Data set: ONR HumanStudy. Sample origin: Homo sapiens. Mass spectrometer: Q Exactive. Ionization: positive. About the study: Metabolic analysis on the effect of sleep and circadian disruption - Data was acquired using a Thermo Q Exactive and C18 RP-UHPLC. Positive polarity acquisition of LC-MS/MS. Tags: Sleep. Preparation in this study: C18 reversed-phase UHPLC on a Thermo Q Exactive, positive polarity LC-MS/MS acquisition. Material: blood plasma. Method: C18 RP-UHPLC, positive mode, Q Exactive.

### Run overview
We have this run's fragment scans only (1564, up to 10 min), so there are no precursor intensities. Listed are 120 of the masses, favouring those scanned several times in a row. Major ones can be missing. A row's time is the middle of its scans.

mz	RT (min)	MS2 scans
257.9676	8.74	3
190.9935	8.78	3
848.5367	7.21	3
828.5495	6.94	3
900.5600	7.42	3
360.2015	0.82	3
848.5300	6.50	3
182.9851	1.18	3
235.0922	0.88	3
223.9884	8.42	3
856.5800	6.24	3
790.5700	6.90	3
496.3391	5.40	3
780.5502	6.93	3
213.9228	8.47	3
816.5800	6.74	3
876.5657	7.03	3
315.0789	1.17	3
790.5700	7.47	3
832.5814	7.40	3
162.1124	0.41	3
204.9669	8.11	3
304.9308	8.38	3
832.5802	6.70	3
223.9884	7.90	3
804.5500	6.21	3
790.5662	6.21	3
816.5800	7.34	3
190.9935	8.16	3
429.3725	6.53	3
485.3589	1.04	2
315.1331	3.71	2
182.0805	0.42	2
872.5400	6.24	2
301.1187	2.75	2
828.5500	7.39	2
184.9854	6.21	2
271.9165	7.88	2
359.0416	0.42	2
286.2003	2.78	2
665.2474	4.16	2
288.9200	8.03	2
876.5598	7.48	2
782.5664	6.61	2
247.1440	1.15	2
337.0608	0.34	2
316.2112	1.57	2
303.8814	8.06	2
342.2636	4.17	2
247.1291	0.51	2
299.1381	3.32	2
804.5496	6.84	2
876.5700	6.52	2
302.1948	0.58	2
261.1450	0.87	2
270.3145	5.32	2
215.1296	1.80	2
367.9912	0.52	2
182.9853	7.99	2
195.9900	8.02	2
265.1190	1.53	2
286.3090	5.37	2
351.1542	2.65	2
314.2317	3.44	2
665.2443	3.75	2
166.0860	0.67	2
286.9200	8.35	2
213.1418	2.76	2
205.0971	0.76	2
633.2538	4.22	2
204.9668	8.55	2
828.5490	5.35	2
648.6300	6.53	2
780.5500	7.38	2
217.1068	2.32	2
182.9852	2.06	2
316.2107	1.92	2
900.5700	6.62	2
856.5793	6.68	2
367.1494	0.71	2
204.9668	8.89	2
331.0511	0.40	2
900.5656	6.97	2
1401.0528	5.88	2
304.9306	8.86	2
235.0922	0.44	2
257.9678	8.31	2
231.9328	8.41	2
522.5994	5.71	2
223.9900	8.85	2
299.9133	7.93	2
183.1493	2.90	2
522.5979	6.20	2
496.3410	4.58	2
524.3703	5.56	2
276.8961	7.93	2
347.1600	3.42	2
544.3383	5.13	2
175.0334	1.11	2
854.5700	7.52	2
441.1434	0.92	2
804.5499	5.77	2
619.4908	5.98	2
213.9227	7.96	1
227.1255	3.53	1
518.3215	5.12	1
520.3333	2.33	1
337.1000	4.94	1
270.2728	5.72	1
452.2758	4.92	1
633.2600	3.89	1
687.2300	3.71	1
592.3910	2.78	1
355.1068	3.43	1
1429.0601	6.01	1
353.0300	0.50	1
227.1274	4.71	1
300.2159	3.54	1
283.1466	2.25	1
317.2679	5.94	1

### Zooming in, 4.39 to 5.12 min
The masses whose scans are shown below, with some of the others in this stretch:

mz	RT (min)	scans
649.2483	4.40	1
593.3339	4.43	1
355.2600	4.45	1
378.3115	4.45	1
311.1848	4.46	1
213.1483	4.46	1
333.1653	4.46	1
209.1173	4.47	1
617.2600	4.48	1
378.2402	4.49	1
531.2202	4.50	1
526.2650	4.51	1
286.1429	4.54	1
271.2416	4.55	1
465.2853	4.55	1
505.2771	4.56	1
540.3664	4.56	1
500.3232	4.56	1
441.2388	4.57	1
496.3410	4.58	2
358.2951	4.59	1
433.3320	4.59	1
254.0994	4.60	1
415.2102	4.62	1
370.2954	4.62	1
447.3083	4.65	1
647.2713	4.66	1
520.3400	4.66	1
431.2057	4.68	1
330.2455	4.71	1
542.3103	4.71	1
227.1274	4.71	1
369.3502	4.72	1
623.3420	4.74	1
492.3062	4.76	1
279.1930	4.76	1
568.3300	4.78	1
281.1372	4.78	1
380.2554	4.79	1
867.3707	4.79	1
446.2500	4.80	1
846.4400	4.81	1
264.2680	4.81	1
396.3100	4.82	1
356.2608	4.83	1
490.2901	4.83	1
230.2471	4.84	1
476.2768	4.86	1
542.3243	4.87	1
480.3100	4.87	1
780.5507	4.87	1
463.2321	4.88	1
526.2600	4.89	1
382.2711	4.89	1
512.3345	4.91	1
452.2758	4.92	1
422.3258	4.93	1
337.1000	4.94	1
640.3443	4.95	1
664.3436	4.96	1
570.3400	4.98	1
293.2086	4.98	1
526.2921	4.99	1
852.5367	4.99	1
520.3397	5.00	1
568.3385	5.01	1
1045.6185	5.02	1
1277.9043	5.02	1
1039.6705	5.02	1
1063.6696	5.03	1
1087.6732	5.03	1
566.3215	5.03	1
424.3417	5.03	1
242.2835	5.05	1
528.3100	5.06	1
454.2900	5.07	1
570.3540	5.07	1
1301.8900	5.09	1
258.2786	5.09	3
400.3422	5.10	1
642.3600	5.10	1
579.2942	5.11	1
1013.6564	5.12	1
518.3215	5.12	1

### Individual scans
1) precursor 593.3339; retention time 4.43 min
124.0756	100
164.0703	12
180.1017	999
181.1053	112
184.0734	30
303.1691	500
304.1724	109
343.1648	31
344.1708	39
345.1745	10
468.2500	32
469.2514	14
Tentatively Urobilinogen, CCC1=C(C)C(Cc2[nH]c(Cc3[nH]c(CC4NC(=O)C(C)=C4CC)c(C)c3CCC(=O)O)c(CCC(=O)O)c2C)NC1=O (C33H44N4O6, [M+H]+). (p = 0.65).
Chance of each structure for C33H44N4O6 [M+H]+: Urobilinogen, CCC1=C(C)C(Cc2[nH]c(Cc3[nH]c(CC4NC(=O)C(C)=C4CC)c(C)c3CCC(=O)O)c(CCC(=O)O)c2C)NC1=O 65%; CCC1=C(C)C(Cc2[nH]c(Cc3[nH]c(CC4NC(=O)C(CC)=C4C)c(C)c3CCC(=O)O)c(CCC(=O)O)c2C)NC1=O 6%; none of these 29%
Peaks: m/z 124.0756 C7H10NO+; m/z 180.1017 C10H14NO2+; m/z 303.1691 C17H23N2O3+

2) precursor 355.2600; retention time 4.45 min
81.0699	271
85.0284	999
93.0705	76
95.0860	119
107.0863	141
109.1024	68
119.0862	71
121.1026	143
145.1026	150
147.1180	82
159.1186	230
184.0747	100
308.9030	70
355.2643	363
Tentative composition C24H35O2+. (p = 0.74).
Peaks: m/z 81.0699 C6H9+; m/z 85.0284 C4H5O2+; m/z 93.0705 C7H9+; m/z 95.0860 C7H11+; m/z 107.0863 C8H11+; m/z 119.0862 C9H11+; m/z 355.2643 C24H35O2+ (precursor)

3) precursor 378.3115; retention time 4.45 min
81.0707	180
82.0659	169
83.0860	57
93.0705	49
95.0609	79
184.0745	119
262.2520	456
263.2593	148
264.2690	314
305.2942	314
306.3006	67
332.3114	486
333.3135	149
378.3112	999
Low-mass fragments fit 95.0609 C5H7N2+, 93.0705 C7H9+, 83.0860 C6H11+, 82.0659 C5H8N+, 81.0707 C6H9+.

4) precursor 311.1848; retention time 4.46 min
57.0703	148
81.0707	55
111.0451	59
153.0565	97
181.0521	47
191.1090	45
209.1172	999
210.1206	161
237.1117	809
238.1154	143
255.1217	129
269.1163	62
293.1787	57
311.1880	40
Ion C17H27O5+, likely [M+H]+ of C17H26O5; structure open. (p = 0.80).
Peaks: m/z 57.0703 C4H9+; m/z 81.0707 C6H9+; m/z 209.1172 C12H17O3+ loss of C5H10O2; m/z 237.1117 C13H17O4+ loss of C4H10O; m/z 255.1217 C13H19O5+ loss of C4H8; m/z 311.1880 C17H27O5+ (precursor)

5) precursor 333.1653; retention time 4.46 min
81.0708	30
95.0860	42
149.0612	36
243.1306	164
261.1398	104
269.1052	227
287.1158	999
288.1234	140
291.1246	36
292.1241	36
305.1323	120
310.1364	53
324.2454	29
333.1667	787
Elutes with scan 4, and together they fit one molecule, C17H26O5, as [M+H]+ there and [M+Na]+ here. So this ion is probably C17H26NaO5+.

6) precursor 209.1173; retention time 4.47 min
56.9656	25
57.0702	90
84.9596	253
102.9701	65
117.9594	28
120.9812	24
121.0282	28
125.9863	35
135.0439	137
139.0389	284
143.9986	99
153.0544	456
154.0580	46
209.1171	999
Tentative composition C12H17O3+. Possibly formed in the source. (p = 0.72).
Peaks: m/z 57.0702 C4H9+ loss of C8H8O3; m/z 121.0282 C7H5O2+ loss of C5H12O; m/z 135.0439 C8H7O2+ loss of C4H10O; m/z 139.0389 C7H7O3+ loss of C5H10; m/z 153.0544 C8H9O3+ loss of C4H8; m/z 209.1171 C12H17O3+ (precursor)

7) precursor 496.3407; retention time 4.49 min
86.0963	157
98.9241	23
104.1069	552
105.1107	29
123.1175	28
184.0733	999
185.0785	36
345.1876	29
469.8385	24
Lipid: LPC 16:0 (C24H50NO7P, [M+H]+).
Peaks: m/z 86.0963 C5H12N+; m/z 104.1069 C5H14NO+; m/z 184.0733 C5H15NO4P+

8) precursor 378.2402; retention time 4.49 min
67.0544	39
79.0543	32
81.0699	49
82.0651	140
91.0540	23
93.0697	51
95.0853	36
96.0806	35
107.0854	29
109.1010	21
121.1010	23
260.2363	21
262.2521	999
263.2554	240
Composition C18H37NO5P+; not identified further.

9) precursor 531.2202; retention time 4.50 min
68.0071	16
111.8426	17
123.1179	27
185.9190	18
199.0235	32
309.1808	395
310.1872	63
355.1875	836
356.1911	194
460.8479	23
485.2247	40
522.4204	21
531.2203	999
Ion C26H36NaO10+, likely [M+Na]+ of C26H36O10; structure open. (p = 0.89).
Peaks: m/z 309.1808 C19H26NaO2+; m/z 355.1875 C20H28NaO4+ loss of C6H8O6; m/z 531.2203 C26H36NaO10+ (precursor)

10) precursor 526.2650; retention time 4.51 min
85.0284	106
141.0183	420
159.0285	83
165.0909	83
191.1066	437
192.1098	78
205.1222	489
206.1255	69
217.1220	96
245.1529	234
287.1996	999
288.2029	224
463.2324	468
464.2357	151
Comes out with scan 9, and the two masses fit one molecule, C26H36O10, as [M+Na]+ there and [M+NH4]+ here. The ion is then C26H40NO10+.
Peaks: m/z 85.0284 C4H5O2+; m/z 141.0183 C6H5O4+; m/z 159.0285 C6H7O5+; m/z 165.0909 C10H13O2+; m/z 191.1066 C12H15O2+; m/z 205.1222 C13H17O2+; m/z 217.1220 C14H17O2+; m/z 245.1529 C16H21O2+; m/z 287.1996 C19H27O2+; m/z 463.2324 C25H35O8+ loss of CH5NO2

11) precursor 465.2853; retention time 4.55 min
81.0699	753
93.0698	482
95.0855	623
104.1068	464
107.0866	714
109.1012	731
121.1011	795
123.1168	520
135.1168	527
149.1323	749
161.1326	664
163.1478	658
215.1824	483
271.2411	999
Low-mass fragments fit 163.1478 C12H19+, 161.1326 C12H17+, 149.1323 C11H17+, 135.1168 C10H15+, 123.1168 C9H15+, 121.1011 C9H13+, 109.1012 C8H13+, 104.1068 C5H14NO+, 95.0855 C7H11+, 93.0698 C7H9+, 81.0699 C6H9+. Commonly read as 104.1068 (choline), though other structures fit.

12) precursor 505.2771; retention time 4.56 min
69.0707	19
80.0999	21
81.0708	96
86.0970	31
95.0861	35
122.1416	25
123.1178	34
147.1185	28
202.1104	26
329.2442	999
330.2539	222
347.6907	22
Ion C26H42NaO8+, likely [M+Na]+ of C26H42O8; structure open. (p = 0.87).
Peaks: m/z 81.0708 C6H9+; m/z 329.2442 C20H34NaO2+ loss of C6H8O6

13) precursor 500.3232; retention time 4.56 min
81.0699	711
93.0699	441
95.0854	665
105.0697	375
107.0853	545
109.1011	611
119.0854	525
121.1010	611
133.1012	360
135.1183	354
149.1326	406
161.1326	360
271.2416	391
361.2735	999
Elutes with scan 12, and the two masses fit one molecule, C26H42O8, as [M+Na]+ there and [M+NH4]+ here. So this ion is probably C26H46NO8+.
Peaks: m/z 81.0699 C6H9+; m/z 93.0699 C7H9+; m/z 95.0854 C7H11+; m/z 105.0697 C8H9+; m/z 107.0853 C8H11+; m/z 109.1011 C8H13+; m/z 119.0854 C9H11+; m/z 121.1010 C9H13+; m/z 133.1012 C10H13+; m/z 149.1326 C11H17+; m/z 161.1326 C12H17+; m/z 271.2416 C20H31+; m/z 361.2735 C23H37O3+ loss of C3H9NO5

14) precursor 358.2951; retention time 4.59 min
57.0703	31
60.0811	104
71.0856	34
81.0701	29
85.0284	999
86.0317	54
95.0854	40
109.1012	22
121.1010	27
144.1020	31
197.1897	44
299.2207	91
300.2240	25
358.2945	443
acylcarnitine; CAR 13:0; C20H39NO4; [M+H]+.
Peaks: m/z 60.0811 C3H10N+; m/z 85.0284 C4H5O2+; m/z 197.1897 C13H25O+ loss of C7H15NO3; m/z 299.2207 C17H31O4+ loss of C3H9N; m/z 358.2945 C20H40NO4+ (precursor)

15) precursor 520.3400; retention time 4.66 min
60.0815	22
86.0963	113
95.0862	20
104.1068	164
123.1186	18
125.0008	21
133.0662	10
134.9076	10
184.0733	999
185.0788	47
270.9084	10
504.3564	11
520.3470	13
Level 3: LPC 18:2 | C26H50NO7P | [M+H]+.
Peaks: m/z 86.0963 C5H12N+; m/z 104.1068 C5H14NO+; m/z 184.0733 C5H15NO4P+

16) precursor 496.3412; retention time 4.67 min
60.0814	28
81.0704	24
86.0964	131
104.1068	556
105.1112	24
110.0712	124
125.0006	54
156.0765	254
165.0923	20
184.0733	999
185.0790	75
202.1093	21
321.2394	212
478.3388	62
LPC 16:0, C24H50NO7P, [M+H]+; lysophosphatidylcholine by its class-specific fragments.
Peaks: m/z 86.0964 C5H12N+; m/z 104.1068 C5H14NO+; m/z 125.0006 C2H6O4P+; m/z 184.0733 C5H15NO4P+

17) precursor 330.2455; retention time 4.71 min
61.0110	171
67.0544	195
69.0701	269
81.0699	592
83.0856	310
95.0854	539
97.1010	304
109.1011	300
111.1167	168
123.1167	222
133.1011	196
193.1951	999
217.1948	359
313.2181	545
C18H36NO2S+ fits the precursor's mass; [M+H]+ of C18H35NO2S. Structure not assigned.
Peaks: m/z 61.0110 C2H5S+; m/z 67.0544 C5H7+; m/z 69.0701 C5H9+; m/z 81.0699 C6H9+; m/z 83.0856 C6H11+; m/z 95.0854 C7H11+; m/z 97.1010 C7H13+; m/z 109.1011 C8H13+; m/z 111.1167 C8H15+; m/z 123.1167 C9H15+; m/z 133.1011 C10H13+; m/z 193.1951 C14H25+ loss of C4H11NO2S; m/z 217.1948 C16H25+; m/z 313.2181 C18H33O2S+ loss of NH3

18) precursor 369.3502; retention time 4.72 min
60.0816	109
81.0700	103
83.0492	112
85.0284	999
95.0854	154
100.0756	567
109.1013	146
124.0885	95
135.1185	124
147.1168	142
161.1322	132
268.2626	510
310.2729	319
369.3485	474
Composition C22H45N2O2+; not identified further. (p = 0.96).
Peaks: m/z 60.0816 C3H10N+; m/z 81.0700 C6H9+; m/z 83.0492 C5H7O+; m/z 85.0284 C4H5O2+; m/z 95.0854 C7H11+; m/z 100.0756 C5H10NO+; m/z 109.1013 C8H13+; m/z 147.1168 C11H15+; m/z 161.1322 C12H17+; m/z 268.2626 C17H34NO+ loss of C5H11NO; m/z 310.2729 C19H36NO2+ loss of C3H9N; m/z 369.3485 C22H45N2O2+ (precursor)

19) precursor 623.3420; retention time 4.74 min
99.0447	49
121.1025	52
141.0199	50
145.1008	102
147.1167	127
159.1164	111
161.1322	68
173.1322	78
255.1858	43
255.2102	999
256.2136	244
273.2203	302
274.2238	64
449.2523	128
Ion C33H51O11+, likely [M+H]+ of C33H50O11; structure open. (p = 0.95).
Chance of each structure for C33H50O11 [M+H]+: CC1C2C(CC3C4CCC5CC(OC6OC(C(=O)O)C(O)C(O)C6O)CCC5(C)C4CCC32C)OC12CCC(C(=O)O)CO2 (in silico) 14%; none of these 86%
Peaks: m/z 99.0447 C5H7O2+; m/z 145.1008 C11H13+; m/z 147.1167 C11H15+; m/z 159.1164 C12H15+; m/z 161.1322 C12H17+; m/z 173.1322 C13H17+; m/z 255.2102 C19H27+; m/z 273.2203 C19H29O+; m/z 449.2523 C25H37O7+ loss of C8H14O4

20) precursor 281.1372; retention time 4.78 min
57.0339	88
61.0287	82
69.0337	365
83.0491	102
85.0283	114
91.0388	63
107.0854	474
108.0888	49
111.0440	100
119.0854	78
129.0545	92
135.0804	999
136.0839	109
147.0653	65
Composition C15H21O5+; not identified further. (p = 1.00).
Chance of each structure for C15H22O6 [M+H-H2O]+: Cc1ccc(C2OC(CO)C(O)C(C(O)CO)O2)cc1C 27%; Cc1ccc(C2OCC(O)C(C(O)C(O)CO)O2)cc1C 9%; Cc1ccc(C2OCC(O)C(C(O)C(O)CO)O2)c(C)c1 7%; none of these 57%
Peaks: m/z 57.0339 C3H5O+; m/z 61.0287 C2H5O2+; m/z 69.0337 C4H5O+; m/z 83.0491 C5H7O+ loss of C10H14O4; m/z 85.0283 C4H5O2+ loss of C11H16O3; m/z 91.0388 C3H7O3+ loss of C12H14O2; m/z 107.0854 C8H11+ loss of C7H10O5; m/z 111.0440 C6H7O2+ loss of C9H14O3; m/z 119.0854 C9H11+ loss of C6H10O5; m/z 129.0545 C6H9O3+ loss of C9H12O2; m/z 135.0804 C9H11O+ loss of C6H10O4; m/z 147.0653 C6H11O4+ loss of C9H10O

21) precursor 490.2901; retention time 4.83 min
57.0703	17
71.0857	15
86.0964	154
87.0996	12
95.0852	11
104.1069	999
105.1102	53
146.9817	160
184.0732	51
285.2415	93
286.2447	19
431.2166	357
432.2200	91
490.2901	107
Lipid LPC 14:0 (C22H46NO7P, [M+Na]+), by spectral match. The spectrum gives chain length, not branching or attachment site.
Peaks: m/z 57.0703 C4H9+; m/z 71.0857 C5H11+; m/z 86.0964 C5H12N+; m/z 95.0852 C7H11+; m/z 104.1069 C5H14NO+; m/z 146.9817 C2H5NaO4P+; m/z 285.2415 C17H33O3+; m/z 431.2166 C19H37NaO7P+ loss of C3H9N; m/z 490.2901 C22H46NNaO7P+ (precursor)

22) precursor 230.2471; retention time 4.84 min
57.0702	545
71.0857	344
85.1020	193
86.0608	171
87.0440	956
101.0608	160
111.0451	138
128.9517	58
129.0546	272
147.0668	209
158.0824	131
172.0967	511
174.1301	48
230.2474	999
Tentative composition C14H32NO+.

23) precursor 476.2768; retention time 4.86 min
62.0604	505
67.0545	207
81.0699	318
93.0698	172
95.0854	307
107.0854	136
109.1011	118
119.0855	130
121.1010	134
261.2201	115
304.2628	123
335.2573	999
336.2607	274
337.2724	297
Fragments are those of a lysophosphatidylethanolamine. Mass fits LPE 18:3, C23H42NO7P, as [M+H]+. The chain is known only by its carbons and double bonds.
Peaks: m/z 62.0604 C2H8NO+; m/z 67.0545 C5H7+; m/z 81.0699 C6H9+; m/z 93.0698 C7H9+; m/z 95.0854 C7H11+; m/z 107.0854 C8H11+; m/z 109.1011 C8H13+; m/z 119.0855 C9H11+; m/z 121.1010 C9H13+; m/z 261.2201 C18H29O+; m/z 304.2628 C20H34NO+ loss of C3H9O6P; m/z 335.2573 C21H35O3+ loss of C2H8NO4P; m/z 337.2724 C21H37O3+ loss of C2H6NO4P

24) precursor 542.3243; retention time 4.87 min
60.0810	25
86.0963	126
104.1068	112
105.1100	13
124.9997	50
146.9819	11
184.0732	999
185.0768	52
Lipid: LPC 20:5 (C28H48NO7P, [M+H]+).
Peaks: m/z 86.0963 C5H12N+; m/z 104.1068 C5H14NO+; m/z 124.9997 C2H6O4P+; m/z 184.0732 C5H15NO4P+

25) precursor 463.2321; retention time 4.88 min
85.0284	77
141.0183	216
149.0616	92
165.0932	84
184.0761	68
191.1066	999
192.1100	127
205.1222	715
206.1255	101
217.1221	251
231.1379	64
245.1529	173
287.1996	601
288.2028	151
Composition C25H35O8+; not identified further. (p = 0.98).
Peaks: m/z 85.0284 C4H5O2+; m/z 141.0183 C6H5O4+; m/z 191.1066 C12H15O2+; m/z 205.1222 C13H17O2+; m/z 217.1221 C14H17O2+; m/z 231.1379 C15H19O2+; m/z 245.1529 C16H21O2+; m/z 287.1996 C19H27O2+ loss of C6H8O6

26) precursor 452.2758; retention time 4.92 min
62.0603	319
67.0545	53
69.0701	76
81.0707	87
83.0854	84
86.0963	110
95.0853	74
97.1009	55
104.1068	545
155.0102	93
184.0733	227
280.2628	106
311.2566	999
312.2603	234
Composition C21H43NO7P+; not identified further. (p = 1.00).
Peaks: m/z 62.0603 C2H8NO+; m/z 67.0545 C5H7+; m/z 69.0701 C5H9+; m/z 81.0707 C6H9+; m/z 83.0854 C6H11+; m/z 86.0963 C5H12N+; m/z 95.0853 C7H11+; m/z 97.1009 C7H13+; m/z 104.1068 C5H14NO+; m/z 155.0102 C3H8O5P+; m/z 184.0733 C5H15NO4P+; m/z 280.2628 C18H34NO+ loss of C3H9O6P; m/z 311.2566 C19H35O3+ loss of C2H8NO4P

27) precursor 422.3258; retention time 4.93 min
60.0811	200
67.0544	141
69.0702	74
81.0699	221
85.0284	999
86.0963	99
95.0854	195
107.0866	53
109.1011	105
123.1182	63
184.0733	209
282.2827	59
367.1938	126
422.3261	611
Composition C25H44NO4+; not identified further. (p = 1.00). Class: Fatty Acyls.
Peaks: m/z 60.0811 C3H10N+; m/z 67.0544 C5H7+; m/z 69.0702 C5H9+; m/z 81.0699 C6H9+; m/z 85.0284 C4H5O2+; m/z 86.0963 C5H12N+; m/z 95.0854 C7H11+; m/z 109.1011 C8H13+; m/z 422.3261 C25H44NO4+ (precursor)

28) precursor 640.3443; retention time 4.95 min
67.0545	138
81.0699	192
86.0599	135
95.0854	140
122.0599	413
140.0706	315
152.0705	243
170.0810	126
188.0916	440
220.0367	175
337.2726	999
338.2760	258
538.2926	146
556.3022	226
Ion C29H55NO12P+, likely [M+H]+ of C29H54NO12P; structure open. (p = 0.91).
Chance of each structure for C29H54NO12P [M+H]+: CCCCCC=CCC=CCCCCCCCC(=O)OCC(O)COP(=O)(O)OCCNCC1(O)OCC(O)C(O)C1O 39%; CCCCCC=CCC=CCCCCCCCC(=O)OC(CO)COP(=O)(O)OCCNCC1(O)OCC(O)C(O)C1O 27%; Hexosyl LPE 18:2, CCCCCC=CCC=CCCCCCCCC(=O)OC(CO)COP(=O)(O)OCCNC1OC(CO)C(O)C(O)C1O 6%; none of these 28%
Peaks: m/z 67.0545 C5H7+; m/z 81.0699 C6H9+; m/z 86.0599 C4H8NO+; m/z 95.0854 C7H11+; m/z 122.0599 C7H8NO+; m/z 140.0706 C7H10NO2+; m/z 152.0705 C8H10NO2+; m/z 170.0810 C8H12NO3+; m/z 188.0916 C8H14NO4+; m/z 220.0367 C7H11NO5P+; m/z 337.2726 C21H37O3+; m/z 538.2926 C28H45NO7P+; m/z 556.3022 C28H47NO8P+

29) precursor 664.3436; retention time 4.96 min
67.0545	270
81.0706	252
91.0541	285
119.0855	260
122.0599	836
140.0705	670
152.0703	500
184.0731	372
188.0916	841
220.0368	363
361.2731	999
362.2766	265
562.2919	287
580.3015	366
Ion C31H55NO12P+, likely [M+H]+ of C31H54NO12P; structure open. (p = 0.93).
Chance of each structure for C31H54NO12P [M+H]+: CCCCCC=CCC=CCC=CCC=CCCCC(=O)OC(CO)COP(=O)(O)OCCNCC1(O)OCC(O)C(O)C1O (in silico) 14%; CCCCCC=CCC=CCC=CCC=CCCCC(=O)OCC(O)COP(=O)(O)OCCNCC1(O)OCC(O)C(O)C1O (in silico) 8%; none of these 78%
Peaks: m/z 67.0545 C5H7+; m/z 81.0706 C6H9+; m/z 91.0541 C7H7+; m/z 119.0855 C9H11+; m/z 122.0599 C7H8NO+; m/z 140.0705 C7H10NO2+; m/z 152.0703 C8H10NO2+; m/z 184.0731 C5H15NO4P+; m/z 188.0916 C8H14NO4+; m/z 220.0368 C7H11NO5P+; m/z 361.2731 C23H37O3+; m/z 562.2919 C30H45NO7P+; m/z 580.3015 C30H47NO8P+

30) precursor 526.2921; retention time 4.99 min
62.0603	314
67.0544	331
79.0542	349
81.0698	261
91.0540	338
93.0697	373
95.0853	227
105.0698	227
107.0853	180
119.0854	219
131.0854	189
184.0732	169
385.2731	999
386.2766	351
Composition C27H45NO7P+; not identified further. (p = 1.00).
Peaks: m/z 62.0603 C2H8NO+; m/z 67.0544 C5H7+; m/z 79.0542 C6H7+; m/z 81.0698 C6H9+; m/z 91.0540 C7H7+; m/z 93.0697 C7H9+; m/z 95.0853 C7H11+; m/z 105.0698 C8H9+; m/z 107.0853 C8H11+; m/z 119.0854 C9H11+; m/z 131.0854 C10H11+; m/z 184.0732 C5H15NO4P+; m/z 385.2731 C25H37O3+ loss of C2H8NO4P

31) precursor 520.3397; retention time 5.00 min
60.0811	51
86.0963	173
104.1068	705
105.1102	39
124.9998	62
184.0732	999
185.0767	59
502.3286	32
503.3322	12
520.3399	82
LPC 18:2, C26H50NO7P, [M+H]+; lysophosphatidylcholine by its class-specific fragments.
Peaks: m/z 60.0811 C3H10N+; m/z 86.0963 C5H12N+; m/z 104.1068 C5H14NO+; m/z 124.9998 C2H6O4P+; m/z 184.0732 C5H15NO4P+; m/z 520.3399 C26H51NO7P+ (precursor)

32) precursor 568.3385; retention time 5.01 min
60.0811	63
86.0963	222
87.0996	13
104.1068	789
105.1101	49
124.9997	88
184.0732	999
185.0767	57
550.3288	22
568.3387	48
LPC 22:6, C30H50NO7P, [M+H]+; lysophosphatidylcholine by its class-specific fragments.
Peaks: m/z 60.0811 C3H10N+; m/z 86.0963 C5H12N+; m/z 104.1068 C5H14NO+; m/z 124.9997 C2H6O4P+; m/z 184.0732 C5H15NO4P+; m/z 568.3387 C30H51NO7P+ (precursor)

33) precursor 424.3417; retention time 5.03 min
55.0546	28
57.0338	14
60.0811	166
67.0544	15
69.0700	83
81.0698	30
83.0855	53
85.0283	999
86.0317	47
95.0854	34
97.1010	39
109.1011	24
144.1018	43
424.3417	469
Composition C25H46NO4+; not identified further. (p = 1.00).
Peaks: m/z 60.0811 C3H10N+; m/z 69.0700 C5H9+; m/z 83.0855 C6H11+; m/z 85.0283 C4H5O2+; m/z 144.1018 C7H14NO2+; m/z 424.3417 C25H46NO4+ (precursor)

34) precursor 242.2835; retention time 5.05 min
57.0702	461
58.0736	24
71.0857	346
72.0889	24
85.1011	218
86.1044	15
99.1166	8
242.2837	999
Composition C16H36N+; not identified further. (p = 1.00). Class: Organonitrogen compounds.
Peaks: m/z 57.0702 C4H9+ loss of C12H27N; m/z 71.0857 C5H11+ loss of C11H25N; m/z 85.1011 C6H13+ loss of C10H23N; m/z 242.2837 C16H36N+ (precursor)

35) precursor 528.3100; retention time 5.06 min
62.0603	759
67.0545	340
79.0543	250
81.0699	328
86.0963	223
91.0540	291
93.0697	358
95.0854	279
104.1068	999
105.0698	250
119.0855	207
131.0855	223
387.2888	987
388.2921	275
Composition C27H47NO7P+; not identified further. (p = 1.00). Class: Glycerophospholipids.
Peaks: m/z 62.0603 C2H8NO+; m/z 67.0545 C5H7+; m/z 79.0543 C6H7+; m/z 81.0699 C6H9+; m/z 86.0963 C5H12N+; m/z 91.0540 C7H7+; m/z 93.0697 C7H9+; m/z 95.0854 C7H11+; m/z 104.1068 C5H14NO+; m/z 105.0698 C8H9+; m/z 119.0855 C9H11+; m/z 131.0855 C10H11+; m/z 387.2888 C25H39O3+ loss of C2H8NO4P

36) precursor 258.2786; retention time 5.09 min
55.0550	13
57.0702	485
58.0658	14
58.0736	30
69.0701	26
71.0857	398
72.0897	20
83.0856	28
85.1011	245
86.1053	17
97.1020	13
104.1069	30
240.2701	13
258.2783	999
Composition C16H36NO+; not identified further. (p = 1.00).
Peaks: m/z 57.0702 C4H9+; m/z 69.0701 C5H9+; m/z 71.0857 C5H11+ loss of C11H25NO; m/z 83.0856 C6H11+; m/z 85.1011 C6H13+ loss of C10H23NO; m/z 104.1069 C5H14NO+ loss of C11H22; m/z 258.2783 C16H36NO+ (precursor)

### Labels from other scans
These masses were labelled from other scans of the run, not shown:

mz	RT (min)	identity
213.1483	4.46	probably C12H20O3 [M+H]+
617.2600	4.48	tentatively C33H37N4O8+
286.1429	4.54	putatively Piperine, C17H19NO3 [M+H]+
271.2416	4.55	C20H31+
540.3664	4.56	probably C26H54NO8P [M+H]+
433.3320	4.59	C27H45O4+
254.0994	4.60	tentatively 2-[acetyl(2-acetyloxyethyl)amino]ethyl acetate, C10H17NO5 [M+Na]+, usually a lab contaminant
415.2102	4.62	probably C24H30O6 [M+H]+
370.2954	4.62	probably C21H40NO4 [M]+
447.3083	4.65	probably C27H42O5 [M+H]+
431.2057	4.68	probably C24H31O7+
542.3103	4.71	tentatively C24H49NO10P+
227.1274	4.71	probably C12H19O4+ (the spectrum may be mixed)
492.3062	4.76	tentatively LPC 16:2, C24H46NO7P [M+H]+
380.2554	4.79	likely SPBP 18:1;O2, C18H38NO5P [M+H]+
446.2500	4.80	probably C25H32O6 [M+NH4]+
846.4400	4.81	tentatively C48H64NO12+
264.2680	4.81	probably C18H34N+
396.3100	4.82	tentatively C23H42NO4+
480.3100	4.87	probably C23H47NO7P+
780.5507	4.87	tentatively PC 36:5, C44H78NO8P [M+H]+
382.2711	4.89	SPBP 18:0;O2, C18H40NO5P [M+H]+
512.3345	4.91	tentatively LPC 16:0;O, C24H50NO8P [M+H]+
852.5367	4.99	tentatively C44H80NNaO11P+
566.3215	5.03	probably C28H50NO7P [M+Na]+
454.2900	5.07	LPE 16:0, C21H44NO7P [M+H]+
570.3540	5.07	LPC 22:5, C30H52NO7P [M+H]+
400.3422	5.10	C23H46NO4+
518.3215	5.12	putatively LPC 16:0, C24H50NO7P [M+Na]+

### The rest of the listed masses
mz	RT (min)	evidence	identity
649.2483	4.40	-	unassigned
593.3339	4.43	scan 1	tentatively Urobilinogen, C33H44N4O6 [M+H]+
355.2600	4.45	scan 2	tentatively C24H35O2+
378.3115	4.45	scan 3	unassigned
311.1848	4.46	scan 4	probably C17H26O5 [M+H]+
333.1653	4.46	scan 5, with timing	probably [M+Na]+ of the molecule that gives 311.1848 (C17H26O5)
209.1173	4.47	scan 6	tentatively C12H17O3+
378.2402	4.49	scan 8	probably C18H37NO5P+
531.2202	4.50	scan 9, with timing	probably [M+Na]+ of the molecule that gives 526.2650 (C26H36O10)
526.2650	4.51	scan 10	probably C26H36O10 [M+NH4]+
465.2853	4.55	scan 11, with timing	probably [M+H-H2O]+ of the molecule that gives 500.3232 (C26H42O8)
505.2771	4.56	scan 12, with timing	probably [M+Na]+ of the molecule that gives 500.3232 (C26H42O8)
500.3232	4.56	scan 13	probably C26H42O8 [M+NH4]+
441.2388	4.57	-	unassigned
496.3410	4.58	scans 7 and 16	LPC 16:0, C24H50NO7P [M+H]+
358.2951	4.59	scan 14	CAR 13:0, C20H39NO4 [M+H]+
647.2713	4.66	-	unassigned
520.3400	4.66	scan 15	LPC 18:2, C26H50NO7P [M+H]+
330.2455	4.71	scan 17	probably C18H35NO2S [M+H]+
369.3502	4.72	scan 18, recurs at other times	C22H45N2O2+ (perhaps background, or a peak's tail)
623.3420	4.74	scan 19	probably C33H50O11 [M+H]+
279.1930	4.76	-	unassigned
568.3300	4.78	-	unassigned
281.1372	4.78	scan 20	C15H21O5+
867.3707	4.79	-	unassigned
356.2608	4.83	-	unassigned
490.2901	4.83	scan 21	putatively LPC 14:0, C22H46NO7P [M+Na]+
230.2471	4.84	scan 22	tentatively C14H32NO+
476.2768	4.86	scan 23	LPE 18:3, C23H42NO7P [M+H]+
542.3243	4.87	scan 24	LPC 20:5, C28H48NO7P [M+H]+
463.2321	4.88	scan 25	C25H35O8+
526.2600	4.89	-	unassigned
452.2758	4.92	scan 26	C21H43NO7P+
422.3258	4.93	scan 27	C25H44NO4+
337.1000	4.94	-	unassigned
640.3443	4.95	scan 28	probably C29H54NO12P [M+H]+
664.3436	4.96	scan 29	probably C31H54NO12P [M+H]+
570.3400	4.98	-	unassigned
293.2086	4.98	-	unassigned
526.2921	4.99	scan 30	C27H45NO7P+
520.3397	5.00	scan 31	LPC 18:2, C26H50NO7P [M+H]+
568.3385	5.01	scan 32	LPC 22:6, C30H50NO7P [M+H]+
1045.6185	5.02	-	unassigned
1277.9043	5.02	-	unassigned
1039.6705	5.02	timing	probably [2M+H]+ of the molecule that gives 520.3397 (LPC 18:2)
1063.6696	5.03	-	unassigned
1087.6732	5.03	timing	probably [2M+H]+ of the molecule that gives 566.3215 (C28H50NO7P)
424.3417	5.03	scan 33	C25H46NO4+
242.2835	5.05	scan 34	C16H36N+
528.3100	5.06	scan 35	C27H47NO7P+
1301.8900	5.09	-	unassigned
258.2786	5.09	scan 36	C16H36NO+
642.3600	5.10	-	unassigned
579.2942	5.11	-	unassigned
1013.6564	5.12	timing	probably [2M+Na]+ of the molecule that gives 518.3215 (putatively LPC 16:0)

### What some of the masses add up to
- At 4.46 min, 2 masses probably come from one molecule, C17H26O5: 311.1848 [M+H]+ and 333.1653 [M+Na]+.
- At 4.51 min, 2 masses probably come from one molecule, C26H36O10: 526.2650 [M+NH4]+ and 531.2202 [M+Na]+.
- At 4.56 min, 3 masses probably come from one molecule, C26H42O8: 500.3232 [M+NH4]+, 505.2771 [M+Na]+ and 465.2853 [M+H-H2O]+.
- At 5.00 min, 2 masses probably come from one molecule, LPC 18:2 (C26H50NO7P): 520.3397 [M+H]+ and 1039.6705 [2M+H]+.
- At 5.03 min, 2 masses probably come from one molecule, C28H50NO7P: 566.3215 [M+Na]+ and 1087.6732 [2M+H]+.
- At 5.12 min, 2 masses probably come from one molecule, putatively LPC 16:0 (C24H50NO7P): 518.3215 [M+Na]+ and 1013.6564 [2M+Na]+.